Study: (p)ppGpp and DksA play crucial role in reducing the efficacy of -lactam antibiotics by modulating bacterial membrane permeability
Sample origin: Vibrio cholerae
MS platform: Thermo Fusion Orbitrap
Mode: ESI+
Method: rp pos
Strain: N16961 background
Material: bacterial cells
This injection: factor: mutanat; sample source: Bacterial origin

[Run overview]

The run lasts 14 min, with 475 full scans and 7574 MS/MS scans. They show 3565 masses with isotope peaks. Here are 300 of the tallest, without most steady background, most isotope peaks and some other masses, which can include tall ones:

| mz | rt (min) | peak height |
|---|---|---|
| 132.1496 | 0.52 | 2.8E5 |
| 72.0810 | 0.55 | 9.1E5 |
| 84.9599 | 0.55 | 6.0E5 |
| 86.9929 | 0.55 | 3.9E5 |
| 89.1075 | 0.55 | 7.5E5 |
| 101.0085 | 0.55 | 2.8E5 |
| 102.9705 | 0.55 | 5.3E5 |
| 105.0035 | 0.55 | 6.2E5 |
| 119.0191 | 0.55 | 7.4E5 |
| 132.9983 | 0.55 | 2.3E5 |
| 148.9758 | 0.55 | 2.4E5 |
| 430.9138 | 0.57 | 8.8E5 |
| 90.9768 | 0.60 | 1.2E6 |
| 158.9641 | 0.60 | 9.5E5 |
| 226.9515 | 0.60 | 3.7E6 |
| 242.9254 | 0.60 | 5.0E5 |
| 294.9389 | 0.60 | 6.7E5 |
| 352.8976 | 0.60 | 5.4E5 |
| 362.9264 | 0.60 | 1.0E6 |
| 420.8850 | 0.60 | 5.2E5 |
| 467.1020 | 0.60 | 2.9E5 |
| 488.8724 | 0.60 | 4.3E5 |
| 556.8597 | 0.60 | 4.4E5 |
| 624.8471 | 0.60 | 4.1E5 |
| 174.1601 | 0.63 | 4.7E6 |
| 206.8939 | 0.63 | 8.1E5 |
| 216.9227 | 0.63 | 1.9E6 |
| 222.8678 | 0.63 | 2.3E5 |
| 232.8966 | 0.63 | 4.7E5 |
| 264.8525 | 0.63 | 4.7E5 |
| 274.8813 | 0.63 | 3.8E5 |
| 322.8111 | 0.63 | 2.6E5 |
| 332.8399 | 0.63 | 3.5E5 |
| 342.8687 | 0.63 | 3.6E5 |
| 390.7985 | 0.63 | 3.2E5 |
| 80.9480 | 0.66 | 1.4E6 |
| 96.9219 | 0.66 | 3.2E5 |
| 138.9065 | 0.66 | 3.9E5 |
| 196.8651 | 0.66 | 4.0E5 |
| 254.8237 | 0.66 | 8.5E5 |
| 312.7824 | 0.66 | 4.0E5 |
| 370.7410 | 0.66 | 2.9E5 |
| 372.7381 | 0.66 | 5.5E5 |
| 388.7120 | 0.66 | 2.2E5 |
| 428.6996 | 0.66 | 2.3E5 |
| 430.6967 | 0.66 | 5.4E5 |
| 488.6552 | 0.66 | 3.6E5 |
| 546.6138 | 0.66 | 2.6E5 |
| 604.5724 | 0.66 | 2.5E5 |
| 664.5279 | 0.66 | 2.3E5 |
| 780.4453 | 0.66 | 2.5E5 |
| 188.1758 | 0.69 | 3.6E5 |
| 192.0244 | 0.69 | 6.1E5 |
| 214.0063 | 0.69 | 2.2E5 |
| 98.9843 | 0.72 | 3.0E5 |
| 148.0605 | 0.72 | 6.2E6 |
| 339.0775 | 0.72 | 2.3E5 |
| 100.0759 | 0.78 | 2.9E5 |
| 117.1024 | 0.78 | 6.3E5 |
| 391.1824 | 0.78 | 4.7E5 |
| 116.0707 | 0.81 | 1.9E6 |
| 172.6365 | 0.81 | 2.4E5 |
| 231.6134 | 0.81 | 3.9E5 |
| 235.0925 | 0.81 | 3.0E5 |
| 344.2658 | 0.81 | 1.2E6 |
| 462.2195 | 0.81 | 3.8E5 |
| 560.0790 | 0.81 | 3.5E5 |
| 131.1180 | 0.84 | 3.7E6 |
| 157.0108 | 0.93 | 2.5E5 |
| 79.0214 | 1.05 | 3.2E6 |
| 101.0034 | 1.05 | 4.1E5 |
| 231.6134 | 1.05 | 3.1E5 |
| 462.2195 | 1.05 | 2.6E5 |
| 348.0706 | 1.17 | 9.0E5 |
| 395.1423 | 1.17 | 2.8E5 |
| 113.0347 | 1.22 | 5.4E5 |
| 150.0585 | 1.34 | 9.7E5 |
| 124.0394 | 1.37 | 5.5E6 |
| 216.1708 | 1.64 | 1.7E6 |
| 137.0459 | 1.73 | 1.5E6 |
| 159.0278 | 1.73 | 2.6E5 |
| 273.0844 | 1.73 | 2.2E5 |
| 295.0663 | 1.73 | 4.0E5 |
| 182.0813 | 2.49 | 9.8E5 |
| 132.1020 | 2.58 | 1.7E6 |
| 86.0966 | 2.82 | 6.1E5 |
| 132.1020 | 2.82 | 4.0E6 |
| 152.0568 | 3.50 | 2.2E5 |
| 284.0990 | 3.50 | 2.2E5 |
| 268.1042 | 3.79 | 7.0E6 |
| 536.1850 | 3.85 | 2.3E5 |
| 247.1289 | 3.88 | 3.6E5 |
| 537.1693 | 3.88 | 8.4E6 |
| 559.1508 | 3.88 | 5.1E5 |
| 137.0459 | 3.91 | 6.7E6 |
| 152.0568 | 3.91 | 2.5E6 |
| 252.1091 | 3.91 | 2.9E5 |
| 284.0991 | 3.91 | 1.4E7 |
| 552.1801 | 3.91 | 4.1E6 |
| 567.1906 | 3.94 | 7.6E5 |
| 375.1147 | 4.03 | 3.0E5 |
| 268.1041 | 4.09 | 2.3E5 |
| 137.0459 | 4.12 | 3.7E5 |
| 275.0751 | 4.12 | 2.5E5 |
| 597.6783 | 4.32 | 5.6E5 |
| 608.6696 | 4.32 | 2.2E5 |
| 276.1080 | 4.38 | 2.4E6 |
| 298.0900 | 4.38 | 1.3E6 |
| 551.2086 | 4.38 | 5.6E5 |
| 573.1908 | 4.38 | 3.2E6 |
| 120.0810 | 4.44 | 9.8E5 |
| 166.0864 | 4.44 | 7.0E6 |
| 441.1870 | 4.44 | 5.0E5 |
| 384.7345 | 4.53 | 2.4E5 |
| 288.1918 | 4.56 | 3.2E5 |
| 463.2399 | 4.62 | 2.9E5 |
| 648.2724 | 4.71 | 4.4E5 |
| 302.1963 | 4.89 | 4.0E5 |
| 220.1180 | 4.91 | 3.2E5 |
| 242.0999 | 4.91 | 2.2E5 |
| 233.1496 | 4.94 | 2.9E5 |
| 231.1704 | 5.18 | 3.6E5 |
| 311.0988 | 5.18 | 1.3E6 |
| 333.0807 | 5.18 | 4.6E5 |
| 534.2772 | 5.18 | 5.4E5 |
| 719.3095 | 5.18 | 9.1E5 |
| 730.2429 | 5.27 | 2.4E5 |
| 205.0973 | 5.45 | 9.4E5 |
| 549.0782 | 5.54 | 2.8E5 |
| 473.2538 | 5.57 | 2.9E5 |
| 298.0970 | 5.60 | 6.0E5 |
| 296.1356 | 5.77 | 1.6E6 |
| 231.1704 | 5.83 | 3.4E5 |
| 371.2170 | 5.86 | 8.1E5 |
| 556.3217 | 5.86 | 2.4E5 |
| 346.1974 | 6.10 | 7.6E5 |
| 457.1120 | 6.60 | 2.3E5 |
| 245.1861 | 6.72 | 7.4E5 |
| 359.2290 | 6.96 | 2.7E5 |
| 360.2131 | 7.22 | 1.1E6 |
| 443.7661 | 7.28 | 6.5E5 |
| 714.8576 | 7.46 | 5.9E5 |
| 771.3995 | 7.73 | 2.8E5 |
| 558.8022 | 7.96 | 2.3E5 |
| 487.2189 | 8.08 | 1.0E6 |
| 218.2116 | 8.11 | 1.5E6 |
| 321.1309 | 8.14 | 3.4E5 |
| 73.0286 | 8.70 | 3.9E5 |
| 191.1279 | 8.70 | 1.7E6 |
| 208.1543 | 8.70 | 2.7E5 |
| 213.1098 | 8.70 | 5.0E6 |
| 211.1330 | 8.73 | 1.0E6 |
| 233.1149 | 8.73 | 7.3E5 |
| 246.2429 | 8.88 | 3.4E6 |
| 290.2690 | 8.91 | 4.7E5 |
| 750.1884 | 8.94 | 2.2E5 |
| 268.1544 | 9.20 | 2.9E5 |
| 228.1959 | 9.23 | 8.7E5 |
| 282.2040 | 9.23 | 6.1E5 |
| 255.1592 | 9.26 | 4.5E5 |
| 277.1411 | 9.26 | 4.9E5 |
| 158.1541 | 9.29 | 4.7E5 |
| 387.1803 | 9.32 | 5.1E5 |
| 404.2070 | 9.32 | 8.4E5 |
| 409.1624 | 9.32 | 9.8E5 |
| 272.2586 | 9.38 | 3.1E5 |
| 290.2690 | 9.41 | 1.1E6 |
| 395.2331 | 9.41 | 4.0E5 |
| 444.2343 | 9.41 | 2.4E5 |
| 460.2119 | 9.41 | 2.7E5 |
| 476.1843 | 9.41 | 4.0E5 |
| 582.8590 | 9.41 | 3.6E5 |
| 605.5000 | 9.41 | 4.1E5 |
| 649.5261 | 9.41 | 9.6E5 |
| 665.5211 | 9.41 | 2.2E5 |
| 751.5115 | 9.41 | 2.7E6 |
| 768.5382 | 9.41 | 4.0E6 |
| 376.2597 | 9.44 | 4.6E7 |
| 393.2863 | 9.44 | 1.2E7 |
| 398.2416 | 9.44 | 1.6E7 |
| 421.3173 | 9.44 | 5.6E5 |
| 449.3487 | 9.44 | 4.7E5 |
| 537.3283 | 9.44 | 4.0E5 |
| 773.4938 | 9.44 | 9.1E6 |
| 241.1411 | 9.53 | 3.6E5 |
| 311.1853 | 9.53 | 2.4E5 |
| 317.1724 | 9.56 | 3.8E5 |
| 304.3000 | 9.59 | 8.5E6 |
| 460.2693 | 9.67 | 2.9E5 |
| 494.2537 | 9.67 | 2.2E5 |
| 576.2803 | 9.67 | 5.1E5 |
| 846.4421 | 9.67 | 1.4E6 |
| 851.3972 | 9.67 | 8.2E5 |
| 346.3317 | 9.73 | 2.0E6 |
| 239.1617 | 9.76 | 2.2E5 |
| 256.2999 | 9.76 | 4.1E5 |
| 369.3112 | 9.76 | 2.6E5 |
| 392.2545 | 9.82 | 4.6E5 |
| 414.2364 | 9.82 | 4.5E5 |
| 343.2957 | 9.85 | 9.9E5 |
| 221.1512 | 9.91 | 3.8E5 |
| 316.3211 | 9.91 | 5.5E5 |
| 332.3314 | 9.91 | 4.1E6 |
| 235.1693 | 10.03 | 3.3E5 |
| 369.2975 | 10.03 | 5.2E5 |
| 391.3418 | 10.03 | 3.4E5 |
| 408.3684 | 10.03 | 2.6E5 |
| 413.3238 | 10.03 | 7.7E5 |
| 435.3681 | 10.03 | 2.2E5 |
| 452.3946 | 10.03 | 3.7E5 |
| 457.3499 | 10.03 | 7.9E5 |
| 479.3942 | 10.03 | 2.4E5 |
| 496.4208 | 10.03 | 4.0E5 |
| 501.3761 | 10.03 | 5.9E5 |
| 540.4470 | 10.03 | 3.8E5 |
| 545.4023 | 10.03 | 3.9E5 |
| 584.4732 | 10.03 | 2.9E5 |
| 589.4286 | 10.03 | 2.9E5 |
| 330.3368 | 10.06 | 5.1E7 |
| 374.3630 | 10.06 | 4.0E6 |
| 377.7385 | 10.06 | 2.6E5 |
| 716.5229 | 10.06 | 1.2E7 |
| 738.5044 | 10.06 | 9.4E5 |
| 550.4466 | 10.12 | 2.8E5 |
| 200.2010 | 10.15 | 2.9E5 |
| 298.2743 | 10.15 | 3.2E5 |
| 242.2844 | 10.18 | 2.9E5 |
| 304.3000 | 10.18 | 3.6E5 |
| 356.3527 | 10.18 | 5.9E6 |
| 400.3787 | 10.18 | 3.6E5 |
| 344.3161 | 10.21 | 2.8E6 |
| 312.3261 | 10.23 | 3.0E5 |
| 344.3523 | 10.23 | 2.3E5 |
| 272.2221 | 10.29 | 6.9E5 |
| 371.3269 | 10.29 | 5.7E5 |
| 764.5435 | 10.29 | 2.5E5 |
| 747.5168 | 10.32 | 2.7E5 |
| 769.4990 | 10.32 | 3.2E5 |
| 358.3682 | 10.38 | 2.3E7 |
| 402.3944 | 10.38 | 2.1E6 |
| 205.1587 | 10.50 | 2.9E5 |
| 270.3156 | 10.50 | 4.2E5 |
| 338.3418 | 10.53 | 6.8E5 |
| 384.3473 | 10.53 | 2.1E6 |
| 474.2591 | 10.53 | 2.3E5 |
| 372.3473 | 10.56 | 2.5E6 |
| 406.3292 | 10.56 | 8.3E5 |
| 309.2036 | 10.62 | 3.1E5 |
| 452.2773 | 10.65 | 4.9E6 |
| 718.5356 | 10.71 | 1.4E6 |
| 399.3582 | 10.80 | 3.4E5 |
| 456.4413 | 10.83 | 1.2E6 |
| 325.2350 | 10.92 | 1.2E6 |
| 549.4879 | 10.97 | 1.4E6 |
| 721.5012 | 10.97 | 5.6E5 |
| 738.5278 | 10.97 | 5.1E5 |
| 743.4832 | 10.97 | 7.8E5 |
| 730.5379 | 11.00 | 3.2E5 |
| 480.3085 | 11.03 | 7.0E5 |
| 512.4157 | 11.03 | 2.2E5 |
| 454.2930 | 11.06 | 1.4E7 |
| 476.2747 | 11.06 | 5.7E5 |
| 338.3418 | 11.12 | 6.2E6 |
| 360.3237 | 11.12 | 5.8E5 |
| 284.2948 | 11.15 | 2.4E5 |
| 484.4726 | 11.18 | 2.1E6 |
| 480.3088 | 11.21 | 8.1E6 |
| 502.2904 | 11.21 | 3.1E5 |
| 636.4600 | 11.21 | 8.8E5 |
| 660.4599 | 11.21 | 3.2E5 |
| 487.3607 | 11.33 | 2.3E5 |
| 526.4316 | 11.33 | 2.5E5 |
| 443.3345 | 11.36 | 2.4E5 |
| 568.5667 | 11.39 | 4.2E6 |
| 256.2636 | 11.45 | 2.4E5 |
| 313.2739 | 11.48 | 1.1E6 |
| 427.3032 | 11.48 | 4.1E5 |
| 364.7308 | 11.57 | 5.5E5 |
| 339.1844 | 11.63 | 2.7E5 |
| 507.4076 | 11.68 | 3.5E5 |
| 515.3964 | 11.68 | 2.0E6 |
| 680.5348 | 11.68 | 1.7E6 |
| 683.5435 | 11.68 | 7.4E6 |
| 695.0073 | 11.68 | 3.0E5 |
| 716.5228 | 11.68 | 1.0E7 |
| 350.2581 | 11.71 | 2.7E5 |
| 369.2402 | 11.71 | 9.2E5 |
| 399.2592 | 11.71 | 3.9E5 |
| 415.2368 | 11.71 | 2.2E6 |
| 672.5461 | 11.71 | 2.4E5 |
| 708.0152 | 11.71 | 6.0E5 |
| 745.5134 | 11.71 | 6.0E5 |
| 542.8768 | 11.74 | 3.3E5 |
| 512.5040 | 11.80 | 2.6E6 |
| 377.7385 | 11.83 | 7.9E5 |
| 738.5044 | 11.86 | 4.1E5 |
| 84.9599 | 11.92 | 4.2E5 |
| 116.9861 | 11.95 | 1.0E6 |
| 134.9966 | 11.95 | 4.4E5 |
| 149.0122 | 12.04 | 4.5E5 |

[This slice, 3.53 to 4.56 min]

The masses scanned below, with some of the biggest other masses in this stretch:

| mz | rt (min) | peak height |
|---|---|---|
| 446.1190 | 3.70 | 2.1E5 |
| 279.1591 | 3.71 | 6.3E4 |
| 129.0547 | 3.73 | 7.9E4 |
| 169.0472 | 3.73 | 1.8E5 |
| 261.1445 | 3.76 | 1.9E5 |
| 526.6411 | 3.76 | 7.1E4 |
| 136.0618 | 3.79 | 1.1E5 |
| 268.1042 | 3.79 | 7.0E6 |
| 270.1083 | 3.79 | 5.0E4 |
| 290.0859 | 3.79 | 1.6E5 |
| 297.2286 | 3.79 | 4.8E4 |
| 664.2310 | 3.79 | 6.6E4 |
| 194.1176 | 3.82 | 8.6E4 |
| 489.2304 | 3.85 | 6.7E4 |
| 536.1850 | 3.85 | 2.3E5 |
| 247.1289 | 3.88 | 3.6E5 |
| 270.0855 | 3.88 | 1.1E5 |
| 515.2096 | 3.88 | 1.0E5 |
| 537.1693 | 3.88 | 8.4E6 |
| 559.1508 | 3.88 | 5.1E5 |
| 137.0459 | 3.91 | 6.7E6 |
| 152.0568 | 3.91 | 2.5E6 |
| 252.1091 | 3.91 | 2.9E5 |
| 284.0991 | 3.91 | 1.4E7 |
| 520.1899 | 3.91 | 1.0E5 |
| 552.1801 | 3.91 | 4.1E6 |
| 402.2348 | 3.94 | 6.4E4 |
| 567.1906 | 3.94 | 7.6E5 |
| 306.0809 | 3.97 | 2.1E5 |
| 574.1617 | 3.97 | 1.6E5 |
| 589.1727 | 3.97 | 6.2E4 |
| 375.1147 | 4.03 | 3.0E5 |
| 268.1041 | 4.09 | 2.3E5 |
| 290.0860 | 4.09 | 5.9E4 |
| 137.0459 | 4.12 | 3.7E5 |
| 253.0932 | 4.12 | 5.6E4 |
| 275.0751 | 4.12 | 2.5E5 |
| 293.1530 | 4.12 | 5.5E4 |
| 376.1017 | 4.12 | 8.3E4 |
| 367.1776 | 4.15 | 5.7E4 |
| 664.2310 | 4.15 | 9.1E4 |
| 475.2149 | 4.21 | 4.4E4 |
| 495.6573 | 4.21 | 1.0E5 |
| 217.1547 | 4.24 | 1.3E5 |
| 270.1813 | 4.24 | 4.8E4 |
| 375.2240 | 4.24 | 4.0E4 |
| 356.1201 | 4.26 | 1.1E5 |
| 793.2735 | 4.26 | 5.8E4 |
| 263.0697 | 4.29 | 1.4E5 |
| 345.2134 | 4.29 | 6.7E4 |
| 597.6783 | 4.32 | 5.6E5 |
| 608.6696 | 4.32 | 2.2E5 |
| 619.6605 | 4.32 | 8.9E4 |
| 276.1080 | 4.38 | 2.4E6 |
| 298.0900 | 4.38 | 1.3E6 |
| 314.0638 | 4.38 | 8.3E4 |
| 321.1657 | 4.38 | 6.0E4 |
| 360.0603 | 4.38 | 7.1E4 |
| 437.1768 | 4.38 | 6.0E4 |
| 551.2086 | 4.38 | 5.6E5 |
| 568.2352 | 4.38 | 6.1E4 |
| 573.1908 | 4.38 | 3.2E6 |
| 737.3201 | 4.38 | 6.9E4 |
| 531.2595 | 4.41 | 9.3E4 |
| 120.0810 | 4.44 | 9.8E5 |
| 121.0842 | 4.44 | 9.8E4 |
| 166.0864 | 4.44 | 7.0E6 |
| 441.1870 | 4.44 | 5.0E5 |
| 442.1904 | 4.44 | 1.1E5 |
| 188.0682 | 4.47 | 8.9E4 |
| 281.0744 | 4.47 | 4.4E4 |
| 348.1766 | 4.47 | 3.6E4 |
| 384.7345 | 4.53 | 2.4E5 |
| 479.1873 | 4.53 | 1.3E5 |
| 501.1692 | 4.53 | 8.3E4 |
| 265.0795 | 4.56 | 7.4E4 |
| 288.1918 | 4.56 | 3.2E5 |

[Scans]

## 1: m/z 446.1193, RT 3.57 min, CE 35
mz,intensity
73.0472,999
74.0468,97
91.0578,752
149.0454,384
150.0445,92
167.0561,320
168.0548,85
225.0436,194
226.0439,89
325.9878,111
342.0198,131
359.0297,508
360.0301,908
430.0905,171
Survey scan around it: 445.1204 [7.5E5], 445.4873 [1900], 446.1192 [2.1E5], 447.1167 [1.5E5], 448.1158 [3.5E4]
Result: Likely siloxane background ion.

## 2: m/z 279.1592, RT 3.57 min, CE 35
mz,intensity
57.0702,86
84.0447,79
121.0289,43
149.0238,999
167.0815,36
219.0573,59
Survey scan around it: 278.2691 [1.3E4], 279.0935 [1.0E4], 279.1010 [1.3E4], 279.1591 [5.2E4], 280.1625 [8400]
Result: [M+H]+ of C16H22O4; probably Dibutyl phthalate, CCCCOC(=O)c1ccccc1C(=O)OCCCC or a near isomer. Class: Benzene and substituted derivatives. A better scan would help confirm this.
Peak assignments: 149.0238 C8H5O3+; 121.0289 C7H5O2+; 57.0702 C4H9+

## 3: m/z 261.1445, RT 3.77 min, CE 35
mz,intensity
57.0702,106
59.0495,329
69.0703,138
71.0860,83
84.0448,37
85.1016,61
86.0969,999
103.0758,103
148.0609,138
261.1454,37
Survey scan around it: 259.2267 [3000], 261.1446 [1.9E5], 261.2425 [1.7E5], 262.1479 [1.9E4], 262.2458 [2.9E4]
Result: Ion C11H21N2O5+, likely [M+H]+ of C11H20N2O5; structure open. Class: Carboxylic acids and derivatives.
Possible structures for C11H20N2O5 [M+H]+ (probability): Isoleucylglutamate, CCC(C)C(N)C(=O)NC(CCC(=O)O)C(=O)O 0.15; Leu-Glu, CC(C)CC(N)C(=O)NC(CCC(=O)O)C(=O)O 0.14; none of these 0.71
Peak assignments: 261.1454 precursor; 148.0609 C5H10NO4+; 103.0758 C5H11O2+; 86.0969 C5H12N+; 85.1016 C6H13+; 71.0860 C5H11+; 69.0703 C5H9+; 59.0495 C3H7O+; 57.0702 C4H9+

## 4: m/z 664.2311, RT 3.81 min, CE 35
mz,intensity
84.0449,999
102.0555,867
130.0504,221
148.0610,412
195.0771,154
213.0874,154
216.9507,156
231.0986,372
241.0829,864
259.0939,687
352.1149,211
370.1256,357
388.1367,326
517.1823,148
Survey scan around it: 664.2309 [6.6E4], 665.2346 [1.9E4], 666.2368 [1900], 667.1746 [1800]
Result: Ion C25H38N5O16+, likely [M+H]+ of C25H37N5O16; structure open.
Possible structures for C25H37N5O16 [M+H]+ (probability): NC(CCC(=O)O)C(=O)NC(CCC(=O)O)C(=O)NC(CCC(=O)O)C(=O)NC(CCC(=O)O)C(=O)NC(CCC(=O)O)C(=O)O (in silico) 0.12; none of these 0.88
Peak assignments: 388.1367 C15H22N3O9+; 370.1256 C15H20N3O8+; 352.1149 C15H18N3O7+; 259.0939 C10H15N2O6+; 241.0829 C10H13N2O5+; 231.0986 C9H15N2O5+; 213.0874 C9H13N2O4+; 195.0771 C9H11N2O3+; 148.0610 C5H10NO4+; 130.0504 C5H8NO3+; 102.0555 C4H8NO2+; 84.0449 C4H6NO+

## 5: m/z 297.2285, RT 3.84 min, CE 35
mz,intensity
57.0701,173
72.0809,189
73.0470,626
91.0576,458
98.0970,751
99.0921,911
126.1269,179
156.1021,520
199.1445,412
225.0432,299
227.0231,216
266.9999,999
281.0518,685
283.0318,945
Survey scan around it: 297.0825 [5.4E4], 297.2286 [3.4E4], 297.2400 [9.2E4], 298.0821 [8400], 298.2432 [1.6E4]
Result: Small ions: 99.0921 C5H11N2+, 98.0970 C6H12N+, 72.0809 C4H10N+, 57.0701 C4H9+. No formula scored well. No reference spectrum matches. The spectrum may be mixed.

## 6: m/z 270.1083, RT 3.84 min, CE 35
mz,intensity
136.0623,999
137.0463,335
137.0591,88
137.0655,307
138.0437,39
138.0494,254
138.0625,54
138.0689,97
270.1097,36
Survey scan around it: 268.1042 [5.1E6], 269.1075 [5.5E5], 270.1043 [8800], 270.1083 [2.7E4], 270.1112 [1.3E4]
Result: Small ions: 137.0463 C5H5N4O+, 136.0623 C5H6N5+. No formula scored well. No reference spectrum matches.

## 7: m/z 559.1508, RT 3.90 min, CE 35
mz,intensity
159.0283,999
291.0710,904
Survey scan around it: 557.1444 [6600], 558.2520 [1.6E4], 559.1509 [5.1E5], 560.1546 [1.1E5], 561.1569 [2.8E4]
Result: The ion is C20H24N8NaO10+. Class: Purine nucleosides.
Peak assignments: 159.0283 C5H4N4NaO+

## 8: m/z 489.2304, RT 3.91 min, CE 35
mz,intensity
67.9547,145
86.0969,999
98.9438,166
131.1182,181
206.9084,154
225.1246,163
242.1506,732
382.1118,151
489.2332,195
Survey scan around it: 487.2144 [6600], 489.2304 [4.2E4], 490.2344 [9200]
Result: Small ions: 131.1182 C6H15N2O+, 86.0969 C5H12N+. No formula scored well. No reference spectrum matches.

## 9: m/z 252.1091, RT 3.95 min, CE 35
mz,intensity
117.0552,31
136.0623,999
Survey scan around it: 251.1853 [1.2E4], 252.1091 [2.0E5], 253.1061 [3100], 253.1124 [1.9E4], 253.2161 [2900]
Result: Deoxyadenosine, C10H13N5O3, [M+H]+, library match (level 2). SMILES Nc1ncnc2c1ncn2C1CC(O)C(CO)O1 The isomer 5'-deoxyadenosine (CC1OC(n2cnc3c(N)ncnc32)C(O)C1O) fits about as well. (Nucleosides, nucleotides, and analogues / Purine nucleosides).
Peak assignments: 136.0623 C5H6N5+; 117.0552 C5H9O3+

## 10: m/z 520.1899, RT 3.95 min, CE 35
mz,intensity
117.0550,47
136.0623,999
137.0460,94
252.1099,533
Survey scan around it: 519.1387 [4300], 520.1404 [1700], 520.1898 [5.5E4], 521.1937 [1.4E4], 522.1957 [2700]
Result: Small ions: 137.0460 C5H5N4O+, 136.0623 C5H6N5+. Tentative formulas, best first: C19H30N5O12+ 0.08. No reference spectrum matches.

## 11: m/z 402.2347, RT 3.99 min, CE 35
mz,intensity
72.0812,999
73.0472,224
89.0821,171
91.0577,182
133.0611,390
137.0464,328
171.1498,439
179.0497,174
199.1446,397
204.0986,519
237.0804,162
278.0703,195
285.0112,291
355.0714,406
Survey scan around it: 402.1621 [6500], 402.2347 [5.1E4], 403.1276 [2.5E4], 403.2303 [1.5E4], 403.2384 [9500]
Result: Tentative composition C17H32N5O6+.
Possible structures for C17H31N5O6 [M+H]+ (probability): CC(NC(=O)C(NC(=O)C(N)C(C)C)C(C)C)C(=O)NCC(=O)NCC(=O)O (in silico) 0.08; CC(NC(=O)CNC(=O)C(NC(=O)C(N)C(C)C)C(C)C)C(=O)NCC(=O)O (in silico) 0.03; none of these 0.89
Peak assignments: 204.0986 C7H14N3O4+; 199.1446 C10H19N2O2+; 179.0497 C13H7O+; 171.1498 C9H19N2O+; 137.0464 C5H5N4O+; 133.0611 C4H9N2O3+; 72.0812 C4H10N+

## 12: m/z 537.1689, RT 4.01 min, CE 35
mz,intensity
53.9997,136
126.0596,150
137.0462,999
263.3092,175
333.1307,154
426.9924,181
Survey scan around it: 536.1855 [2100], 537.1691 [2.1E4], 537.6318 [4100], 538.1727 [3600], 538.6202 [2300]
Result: Likely Inosine, O=c1nc[nH]c2c1ncn2C1OC(CO)C(O)C1O (C10H12N4O5, [2M+H]+). Class: Purine nucleosides. This ion alone may not settle the call.
Peak assignments: 333.1307 C13H21N2O8+; 137.0462 C5H5N4O+

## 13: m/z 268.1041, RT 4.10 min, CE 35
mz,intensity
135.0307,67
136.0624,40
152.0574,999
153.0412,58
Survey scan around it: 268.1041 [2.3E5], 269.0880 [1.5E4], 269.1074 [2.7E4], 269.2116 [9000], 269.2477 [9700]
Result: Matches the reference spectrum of 2'-Deoxyguanosine. Formula C10H13N5O4, ion [M+H]+, structure N=c1nc(O)c2ncn(C3CC(O)C(CO)O3)c2[nH]1. No standard was run, so an isomer is possible. Belongs to Nucleosides, nucleotides, and analogues / Purine nucleosides.
Peak assignments: 153.0412 C5H5N4O2+; 152.0574 C5H6N5O+; 135.0307 C5H3N4O+

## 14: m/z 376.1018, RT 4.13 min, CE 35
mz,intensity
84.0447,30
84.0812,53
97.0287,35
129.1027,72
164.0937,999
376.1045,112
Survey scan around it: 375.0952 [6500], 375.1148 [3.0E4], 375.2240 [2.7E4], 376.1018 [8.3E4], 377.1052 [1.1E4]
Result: Ion C12H19N5O7P+, likely [M+H]+ of C12H18N5O7P; structure open. Class: Purine nucleotides.
Possible structures for C12H18N5O7P [M+H]+ (probability): CCNc1ncnc2c1ncn2C1OC(COP(=O)(O)O)C(O)C1O (in silico) 0.08; N(6),N(6)-dimethyl-AMP, CN(C)c1ncnc2c1ncn2C1OC(COP(=O)(O)O)C(O)C1O 0.07; none of these 0.85
Peak assignments: 376.1045 precursor; 164.0937 C7H10N5+; 129.1027 C6H13N2O+; 84.0812 C5H10N+

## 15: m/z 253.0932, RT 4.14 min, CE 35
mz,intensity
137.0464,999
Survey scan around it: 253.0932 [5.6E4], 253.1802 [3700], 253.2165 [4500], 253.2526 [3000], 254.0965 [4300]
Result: [M+H]+ of Deoxyinosine (C10H12N4O4); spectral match. OC1CC(n2cnc3c(=O)[nH]cnc32)OC1CO. (Nucleosides, nucleotides, and analogues > Purine nucleosides).
Peak assignments: 137.0464 C5H5N4O+

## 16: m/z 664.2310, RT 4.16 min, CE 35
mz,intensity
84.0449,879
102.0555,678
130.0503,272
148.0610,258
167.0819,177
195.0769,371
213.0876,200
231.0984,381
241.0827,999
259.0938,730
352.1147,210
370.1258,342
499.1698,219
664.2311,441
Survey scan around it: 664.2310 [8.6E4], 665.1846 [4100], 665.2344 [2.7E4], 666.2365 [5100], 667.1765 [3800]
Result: Ion C25H38N5O16+, likely [M+H]+ of C25H37N5O16; structure open.
Possible structures for C25H37N5O16 [M+H]+ (probability): NC(CCC(=O)O)C(=O)NC(CCC(=O)O)C(=O)NC(CCC(=O)O)C(=O)NC(CCC(=O)O)C(=O)NC(CCC(=O)O)C(=O)O (in silico) 0.12; none of these 0.88
Peak assignments: 664.2311 precursor; 370.1258 C15H20N3O8+; 352.1147 C15H18N3O7+; 259.0938 C10H15N2O6+; 241.0827 C10H13N2O5+; 231.0984 C9H15N2O5+; 213.0876 C9H13N2O4+; 195.0769 C9H11N2O3+; 167.0819 C8H11N2O2+; 148.0610 C5H10NO4+; 130.0503 C5H8NO3+; 102.0555 C4H8NO2+; 84.0449 C4H6NO+

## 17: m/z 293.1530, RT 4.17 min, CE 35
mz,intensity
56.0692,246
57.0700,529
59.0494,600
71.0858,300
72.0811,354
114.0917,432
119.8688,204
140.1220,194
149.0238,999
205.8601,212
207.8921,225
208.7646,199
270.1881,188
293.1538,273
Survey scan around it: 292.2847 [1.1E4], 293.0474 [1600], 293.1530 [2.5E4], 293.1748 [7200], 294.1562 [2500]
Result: Small ions: 114.0917 C6H12NO+, 72.0811 C4H10N+, 71.0858 C5H11+, 59.0494 C3H7O+, 57.0700 C4H9+. Tentative formulas, best first: C12H25N2O4S+ 0.36. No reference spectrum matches.

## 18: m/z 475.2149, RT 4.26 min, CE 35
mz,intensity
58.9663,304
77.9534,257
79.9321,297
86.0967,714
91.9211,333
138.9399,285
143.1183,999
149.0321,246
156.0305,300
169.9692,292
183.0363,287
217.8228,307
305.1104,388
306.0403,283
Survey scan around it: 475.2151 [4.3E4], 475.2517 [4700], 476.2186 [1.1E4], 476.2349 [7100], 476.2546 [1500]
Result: Small ions: 143.1183 C7H15N2O+, 86.0967 C5H12N+. No formula scored well. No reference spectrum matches.

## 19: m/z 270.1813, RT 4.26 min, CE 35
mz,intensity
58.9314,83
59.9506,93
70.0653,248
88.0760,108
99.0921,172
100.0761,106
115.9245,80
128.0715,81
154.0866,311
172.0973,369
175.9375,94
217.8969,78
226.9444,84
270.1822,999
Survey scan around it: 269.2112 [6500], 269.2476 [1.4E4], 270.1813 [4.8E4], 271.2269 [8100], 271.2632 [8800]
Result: Ion C13H24N3O3+, likely [M+H]+ of C13H23N3O3; structure open.
Peak assignments: 270.1822 precursor; 172.0973 C8H14NO3+ loss of C5H10N2; 154.0866 C8H12NO2+; 128.0715 C6H10NO2+; 100.0761 C5H10NO+; 99.0921 C5H11N2+; 88.0760 C4H10NO+; 70.0653 C4H8N+

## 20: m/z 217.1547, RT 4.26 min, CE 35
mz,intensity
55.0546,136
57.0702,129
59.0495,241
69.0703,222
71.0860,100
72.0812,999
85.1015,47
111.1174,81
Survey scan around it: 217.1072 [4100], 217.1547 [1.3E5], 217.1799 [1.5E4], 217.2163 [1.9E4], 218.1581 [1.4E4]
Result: Ion C10H21N2O3+, likely [M+H]+ of C10H20N2O3; structure open. Class: Carboxylic acids and derivatives.
Peak assignments: 111.1174 C8H15+; 85.1015 C6H13+; 72.0812 C4H10N+; 71.0860 C5H11+; 69.0703 C5H9+; 59.0495 C3H7O+; 57.0702 C4H9+; 55.0546 C4H7+

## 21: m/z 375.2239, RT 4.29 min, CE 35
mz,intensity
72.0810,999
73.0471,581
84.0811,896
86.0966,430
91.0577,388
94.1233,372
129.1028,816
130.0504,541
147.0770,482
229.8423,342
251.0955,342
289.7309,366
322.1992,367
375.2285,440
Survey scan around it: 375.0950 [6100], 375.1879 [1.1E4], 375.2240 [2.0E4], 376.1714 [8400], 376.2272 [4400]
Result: Tentative composition C16H31N4O6+. This spectrum alone may not be enough to confirm it.
Peak assignments: 375.2285 precursor; 322.1992 C13H28N3O6+ loss of C3H3N; 147.0770 C5H11N2O3+; 130.0504 C5H8NO3+; 129.1028 C6H13N2O+; 86.0966 C5H12N+; 84.0811 C5H10N+; 72.0810 C4H10N+

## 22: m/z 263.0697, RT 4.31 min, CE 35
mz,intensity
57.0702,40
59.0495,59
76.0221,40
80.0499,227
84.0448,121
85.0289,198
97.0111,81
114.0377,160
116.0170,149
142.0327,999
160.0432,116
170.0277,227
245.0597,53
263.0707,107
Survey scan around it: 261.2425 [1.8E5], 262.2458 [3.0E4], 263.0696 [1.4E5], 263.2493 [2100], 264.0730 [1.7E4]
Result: The ion is C9H15N2O5S+. Class: Carboxylic acids and derivatives.
Possible structures for C9H16N2O6S [M+H-H2O]+ (probability): O=C(O)CCC(O)NC(CS)C(=O)NCC(=O)O (in silico) 0.16; none of these 0.84
Peak assignments: 263.0707 precursor; 245.0597 C9H13N2O4S+ loss of H2O; 170.0277 C7H8NO2S+ loss of C2H7NO3; 160.0432 C6H10NO2S+; 142.0327 C6H8NOS+; 116.0170 C4H6NOS+; 114.0377 C5H8NS+; 97.0111 C5H5S+; 85.0289 C4H5O2+; 84.0448 C4H6NO+; 80.0499 C5H6N+; 59.0495 C3H7O+

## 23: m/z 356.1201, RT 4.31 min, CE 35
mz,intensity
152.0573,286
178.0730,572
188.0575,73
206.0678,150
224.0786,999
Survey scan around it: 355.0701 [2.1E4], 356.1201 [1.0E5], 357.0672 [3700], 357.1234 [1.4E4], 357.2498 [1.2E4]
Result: Ion C13H18N5O7+, likely [M+H]+ of C13H17N5O7; structure open. Class: Purine nucleosides.
Possible structures for C13H17N5O7 [M+H]+ (probability): CC(Nc1nc(O)c2ncn(C3OC(CO)C(O)C3O)c2n1)C(=O)O 0.24; O=C(O)CCNc1nc2c(ncn2C2OC(CO)C(O)C2O)c(=O)[nH]1 0.04; CC(=O)C(O)Nc1nc2c(ncn2C2OC(CO)C(O)C2O)c(=O)[nH]1 (in silico) 0.04; none of these 0.68
Peak assignments: 224.0786 C8H10N5O3+; 188.0575 C8H6N5O+; 178.0730 C7H8N5O+; 152.0573 C5H6N5O+

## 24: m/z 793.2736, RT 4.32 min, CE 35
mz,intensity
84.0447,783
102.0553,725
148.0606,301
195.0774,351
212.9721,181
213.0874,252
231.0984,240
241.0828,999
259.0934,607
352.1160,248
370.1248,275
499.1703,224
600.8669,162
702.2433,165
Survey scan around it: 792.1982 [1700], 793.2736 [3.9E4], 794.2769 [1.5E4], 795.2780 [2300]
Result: Small ions: 102.0553 C4H8NO2+, 84.0447 C4H6NO+. No formula scored well. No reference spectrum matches.

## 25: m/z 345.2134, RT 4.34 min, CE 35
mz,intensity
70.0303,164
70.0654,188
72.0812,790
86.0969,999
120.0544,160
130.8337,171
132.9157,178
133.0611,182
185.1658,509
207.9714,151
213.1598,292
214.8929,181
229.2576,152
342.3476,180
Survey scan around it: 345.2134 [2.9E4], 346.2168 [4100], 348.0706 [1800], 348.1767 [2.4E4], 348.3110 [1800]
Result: Ion C15H29N4O5+, likely [M+H]+ of C15H28N4O5; structure open. Class: Polypeptides.
Possible structures for C15H28N4O5 [M+H]+ (probability): Val-Leu-Asn, CC(C)CC(NC(=O)C(N)C(C)C)C(=O)NC(CC(N)=O)C(=O)O 0.21; Val-Ile-Asn, CCC(C)C(NC(=O)C(N)C(C)C)C(=O)NC(CC(N)=O)C(=O)O 0.08; none of these 0.71
Peak assignments: 213.1598 C11H21N2O2+; 185.1658 C10H21N2O+; 133.0611 C4H9N2O3+; 86.0969 C5H12N+; 72.0812 C4H10N+; 70.0654 C4H8N+

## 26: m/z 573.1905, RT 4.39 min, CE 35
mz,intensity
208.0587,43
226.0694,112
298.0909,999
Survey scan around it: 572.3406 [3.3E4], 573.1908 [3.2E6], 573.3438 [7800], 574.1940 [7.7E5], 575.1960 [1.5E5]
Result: Ion C22H34N2NaO14+, likely [2M+Na]+ of C11H17NO7; structure open. This ion alone may not settle the call.
Peak assignments: 298.0909 C11H17NNaO7+; 226.0694 C8H13NNaO5+; 208.0587 C8H11NNaO4+

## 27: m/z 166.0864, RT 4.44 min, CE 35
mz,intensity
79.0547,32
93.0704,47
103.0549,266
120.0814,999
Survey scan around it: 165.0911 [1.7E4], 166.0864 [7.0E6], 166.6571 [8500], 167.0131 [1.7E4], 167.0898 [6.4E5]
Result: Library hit: Phenylalanine; C9H11NO2; [M+H]+; C(N)(Cc1ccccc1)C(=O)O. Belongs to Organic acids and derivatives / Carboxylic acids and derivatives.
Peak assignments: 120.0814 C8H10N+ loss of CH2O2; 103.0549 C8H7+ loss of CH5NO2; 93.0704 C7H9+ loss of C2H3NO2; 79.0547 C6H7+ loss of C3H5NO2

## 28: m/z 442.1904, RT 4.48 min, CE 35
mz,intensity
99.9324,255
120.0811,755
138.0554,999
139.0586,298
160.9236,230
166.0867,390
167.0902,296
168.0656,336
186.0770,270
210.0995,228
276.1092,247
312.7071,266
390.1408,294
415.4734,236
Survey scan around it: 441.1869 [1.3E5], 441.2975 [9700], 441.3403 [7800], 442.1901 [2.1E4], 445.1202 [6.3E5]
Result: Ion C20H29N2O9+, likely [M+H]+ of C20H28N2O9; structure open. The selected precursor is its M+1 isotope peak.

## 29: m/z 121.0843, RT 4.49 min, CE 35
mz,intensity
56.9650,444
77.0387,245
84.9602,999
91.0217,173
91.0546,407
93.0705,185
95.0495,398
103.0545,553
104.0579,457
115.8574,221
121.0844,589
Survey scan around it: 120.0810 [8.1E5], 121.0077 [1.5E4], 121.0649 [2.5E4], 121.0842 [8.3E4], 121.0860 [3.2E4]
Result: The ion is C8H10N+. The selected precursor is its M+1 isotope peak. The spectrum may be mixed.

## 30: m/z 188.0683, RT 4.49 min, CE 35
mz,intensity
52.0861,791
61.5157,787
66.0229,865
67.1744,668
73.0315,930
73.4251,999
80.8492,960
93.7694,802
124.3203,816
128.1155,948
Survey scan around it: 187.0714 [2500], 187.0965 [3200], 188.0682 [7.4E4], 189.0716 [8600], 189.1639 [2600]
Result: Elutes with scan 27, and together they fit one molecule, C9H11NO2, as [M+H]+ there and [M+Na]+ here. The ion is then C9H11NNaO2+.

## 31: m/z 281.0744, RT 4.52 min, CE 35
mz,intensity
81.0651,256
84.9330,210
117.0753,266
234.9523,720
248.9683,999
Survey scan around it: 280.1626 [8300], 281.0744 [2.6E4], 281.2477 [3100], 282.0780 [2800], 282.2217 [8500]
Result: The ion is C10H14N2NaO6+. This ion alone may not settle the call. Some main peaks are unassigned, so the spectrum may be mixed.

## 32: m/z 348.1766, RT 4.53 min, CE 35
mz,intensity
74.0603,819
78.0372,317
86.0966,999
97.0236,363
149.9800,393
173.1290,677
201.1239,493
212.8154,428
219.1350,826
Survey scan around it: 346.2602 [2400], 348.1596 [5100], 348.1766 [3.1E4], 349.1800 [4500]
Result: Tentative composition C14H26N3O7+.
Possible structures for C14H25N3O7 [M+H]+ (probability): Ser-Leu-Glu, CC(C)CC(NC(=O)C(N)CO)C(=O)NC(CCC(=O)O)C(=O)O 0.06; Ser-Ile-Glu, CCC(C)C(NC(=O)C(N)CO)C(=O)NC(CCC(=O)O)C(=O)O 0.05; CC(C)CC(NC(=O)C(CO)NC(=O)C(NC=O)C(C)O)C(=O)O (in silico) 0.03; none of these 0.86
Peak assignments: 219.1350 C9H19N2O4+; 201.1239 C9H17N2O3+; 173.1290 C8H17N2O2+; 86.0966 C5H12N+; 74.0603 C3H8NO+

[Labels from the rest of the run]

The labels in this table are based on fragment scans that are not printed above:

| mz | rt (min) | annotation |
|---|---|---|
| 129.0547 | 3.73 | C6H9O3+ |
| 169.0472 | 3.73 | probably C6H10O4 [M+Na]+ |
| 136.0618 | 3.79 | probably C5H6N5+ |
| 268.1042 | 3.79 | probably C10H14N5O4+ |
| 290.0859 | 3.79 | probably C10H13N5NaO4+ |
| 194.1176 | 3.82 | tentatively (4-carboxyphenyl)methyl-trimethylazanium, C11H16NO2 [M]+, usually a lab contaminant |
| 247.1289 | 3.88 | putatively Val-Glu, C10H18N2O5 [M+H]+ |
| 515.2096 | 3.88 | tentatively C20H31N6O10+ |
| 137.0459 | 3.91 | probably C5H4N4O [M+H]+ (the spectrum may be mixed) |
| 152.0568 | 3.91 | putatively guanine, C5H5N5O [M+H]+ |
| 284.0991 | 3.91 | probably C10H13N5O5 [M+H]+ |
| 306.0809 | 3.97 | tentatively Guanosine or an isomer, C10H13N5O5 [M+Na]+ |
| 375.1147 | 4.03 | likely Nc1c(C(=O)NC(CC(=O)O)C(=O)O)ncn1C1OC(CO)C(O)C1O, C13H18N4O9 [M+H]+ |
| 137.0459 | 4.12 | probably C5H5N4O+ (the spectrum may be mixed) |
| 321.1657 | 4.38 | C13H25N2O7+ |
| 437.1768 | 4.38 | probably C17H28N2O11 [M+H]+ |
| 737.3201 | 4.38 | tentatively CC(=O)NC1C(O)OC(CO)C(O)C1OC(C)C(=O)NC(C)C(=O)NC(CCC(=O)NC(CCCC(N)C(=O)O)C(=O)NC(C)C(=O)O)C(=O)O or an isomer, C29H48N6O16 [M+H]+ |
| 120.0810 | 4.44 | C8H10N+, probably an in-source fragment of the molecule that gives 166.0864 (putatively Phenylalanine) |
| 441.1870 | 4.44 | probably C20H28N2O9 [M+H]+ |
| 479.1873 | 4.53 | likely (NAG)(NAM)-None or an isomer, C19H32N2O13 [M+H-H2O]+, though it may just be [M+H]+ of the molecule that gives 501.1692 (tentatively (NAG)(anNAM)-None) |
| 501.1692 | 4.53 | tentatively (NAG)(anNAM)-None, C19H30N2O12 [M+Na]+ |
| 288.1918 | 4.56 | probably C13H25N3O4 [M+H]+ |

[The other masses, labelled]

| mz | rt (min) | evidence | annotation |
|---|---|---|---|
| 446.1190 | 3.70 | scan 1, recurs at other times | probably a siloxane background ion (perhaps background, or a peak's tail) |
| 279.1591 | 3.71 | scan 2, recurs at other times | likely Dibutyl phthalate or an isomer, C16H22O4 [M+H]+, usually a lab contaminant (perhaps background, or a peak's tail) |
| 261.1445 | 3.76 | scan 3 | probably C11H20N2O5 [M+H]+ |
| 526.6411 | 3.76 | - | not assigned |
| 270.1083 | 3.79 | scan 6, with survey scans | probably an isotope peak of 268.1042 |
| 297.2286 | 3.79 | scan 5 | not assigned |
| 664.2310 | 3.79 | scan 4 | probably C25H37N5O16 [M+H]+ |
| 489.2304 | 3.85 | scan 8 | not assigned |
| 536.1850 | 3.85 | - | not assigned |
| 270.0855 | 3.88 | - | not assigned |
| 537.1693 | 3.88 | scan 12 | likely Inosine, C10H12N4O5 [2M+H]+ |
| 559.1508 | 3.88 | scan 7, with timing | probably [2M+Na]+ of the molecule that gives 537.1693 (likely Inosine) |
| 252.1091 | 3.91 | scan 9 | putatively Deoxyadenosine or an isomer, C10H13N5O3 [M+H]+ |
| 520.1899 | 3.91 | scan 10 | not assigned |
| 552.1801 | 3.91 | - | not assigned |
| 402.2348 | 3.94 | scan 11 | tentatively C17H32N5O6+ |
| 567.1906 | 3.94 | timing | probably [2M+H]+ of the molecule that gives 284.0991 (C10H13N5O5) |
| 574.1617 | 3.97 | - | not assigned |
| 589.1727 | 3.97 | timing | probably [2M+Na]+ of the molecule that gives 306.0809 (tentatively Guanosine or an isomer) |
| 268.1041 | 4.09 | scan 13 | putatively 2'-Deoxyguanosine, C10H13N5O4 [M+H]+ |
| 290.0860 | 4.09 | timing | probably [M+Na]+ of the molecule that gives 268.1041 (putatively 2'-Deoxyguanosine) |
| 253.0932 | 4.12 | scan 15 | putatively Deoxyinosine, C10H12N4O4 [M+H]+ |
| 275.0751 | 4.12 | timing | probably [M+Na]+ of the molecule that gives 253.0932 (putatively Deoxyinosine) |
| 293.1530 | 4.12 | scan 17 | not assigned |
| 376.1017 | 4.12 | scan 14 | probably C12H18N5O7P [M+H]+ |
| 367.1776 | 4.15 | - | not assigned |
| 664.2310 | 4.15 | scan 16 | probably C25H37N5O16 [M+H]+ |
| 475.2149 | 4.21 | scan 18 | not assigned |
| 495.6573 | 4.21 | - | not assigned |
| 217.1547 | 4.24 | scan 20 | probably C10H20N2O3 [M+H]+ |
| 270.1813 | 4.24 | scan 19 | probably C13H23N3O3 [M+H]+ |
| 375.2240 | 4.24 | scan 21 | tentatively C16H31N4O6+ |
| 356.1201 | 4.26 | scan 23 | probably C13H17N5O7 [M+H]+ |
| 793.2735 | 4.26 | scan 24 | not assigned |
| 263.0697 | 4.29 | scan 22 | C9H15N2O5S+ |
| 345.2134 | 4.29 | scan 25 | probably C15H28N4O5 [M+H]+ |
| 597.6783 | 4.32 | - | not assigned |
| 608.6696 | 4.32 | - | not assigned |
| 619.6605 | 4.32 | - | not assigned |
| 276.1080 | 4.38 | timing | probably [M+H]+ of the molecule that gives 573.1908 (C11H17NO7) |
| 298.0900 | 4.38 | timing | probably [M+Na]+ of the molecule that gives 573.1908 (C11H17NO7) |
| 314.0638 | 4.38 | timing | probably [M+K]+ of the molecule that gives 573.1908 (C11H17NO7) |
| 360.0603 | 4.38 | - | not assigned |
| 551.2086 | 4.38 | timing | probably [2M+H]+ of the molecule that gives 573.1908 (C11H17NO7) |
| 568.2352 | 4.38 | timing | probably [2M+NH4]+ of the molecule that gives 573.1908 (C11H17NO7) |
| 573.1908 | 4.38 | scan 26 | probably C11H17NO7 [2M+Na]+ |
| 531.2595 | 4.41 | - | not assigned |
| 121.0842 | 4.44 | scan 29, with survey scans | probably an isotope peak of 120.0810 |
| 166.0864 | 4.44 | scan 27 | putatively Phenylalanine, C9H11NO2 [M+H]+ |
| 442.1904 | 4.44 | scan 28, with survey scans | probably an isotope peak of 441.1870 |
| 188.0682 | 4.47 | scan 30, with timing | probably [M+Na]+ of the molecule that gives 166.0864 (putatively Phenylalanine) |
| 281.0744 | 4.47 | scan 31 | probably C10H14N2NaO6+ (the spectrum may be mixed) |
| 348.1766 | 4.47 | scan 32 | tentatively C14H26N3O7+ |
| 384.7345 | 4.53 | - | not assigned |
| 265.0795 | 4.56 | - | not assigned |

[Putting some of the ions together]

- At 3.88 min, 2 masses probably come from one molecule, likely Inosine (C10H12N4O5): 537.1693 [2M+H]+ and 559.1508 [2M+Na]+.
- At 3.91 min, 2 masses probably come from one molecule, C10H13N5O5: 284.0991 [M+H]+ and 567.1906 [2M+H]+.
- At 3.97 min, 2 masses probably come from one molecule, tentatively Guanosine or an isomer (C10H13N5O5): 306.0809 [M+Na]+ and 589.1727 [2M+Na]+.
- At 4.09 min, 2 masses probably come from one molecule, putatively 2'-Deoxyguanosine (C10H13N5O4): 268.1041 [M+H]+ and 290.0860 [M+Na]+.
- At 4.12 min, 2 masses probably come from one molecule, putatively Deoxyinosine (C10H12N4O4): 253.0932 [M+H]+ and 275.0751 [M+Na]+.
- At 4.38 min, 6 masses probably come from one molecule, C11H17NO7: 573.1908 [2M+Na]+, 276.1080 [M+H]+, 298.0900 [M+Na]+, 314.0638 [M+K]+, 551.2086 [2M+H]+ and 568.2352 [2M+NH4]+.
- At 4.44 min, 3 masses probably come from one molecule, putatively Phenylalanine (C9H11NO2): 166.0864 [M+H]+, 188.0682 [M+Na]+ and 120.0810 fragment.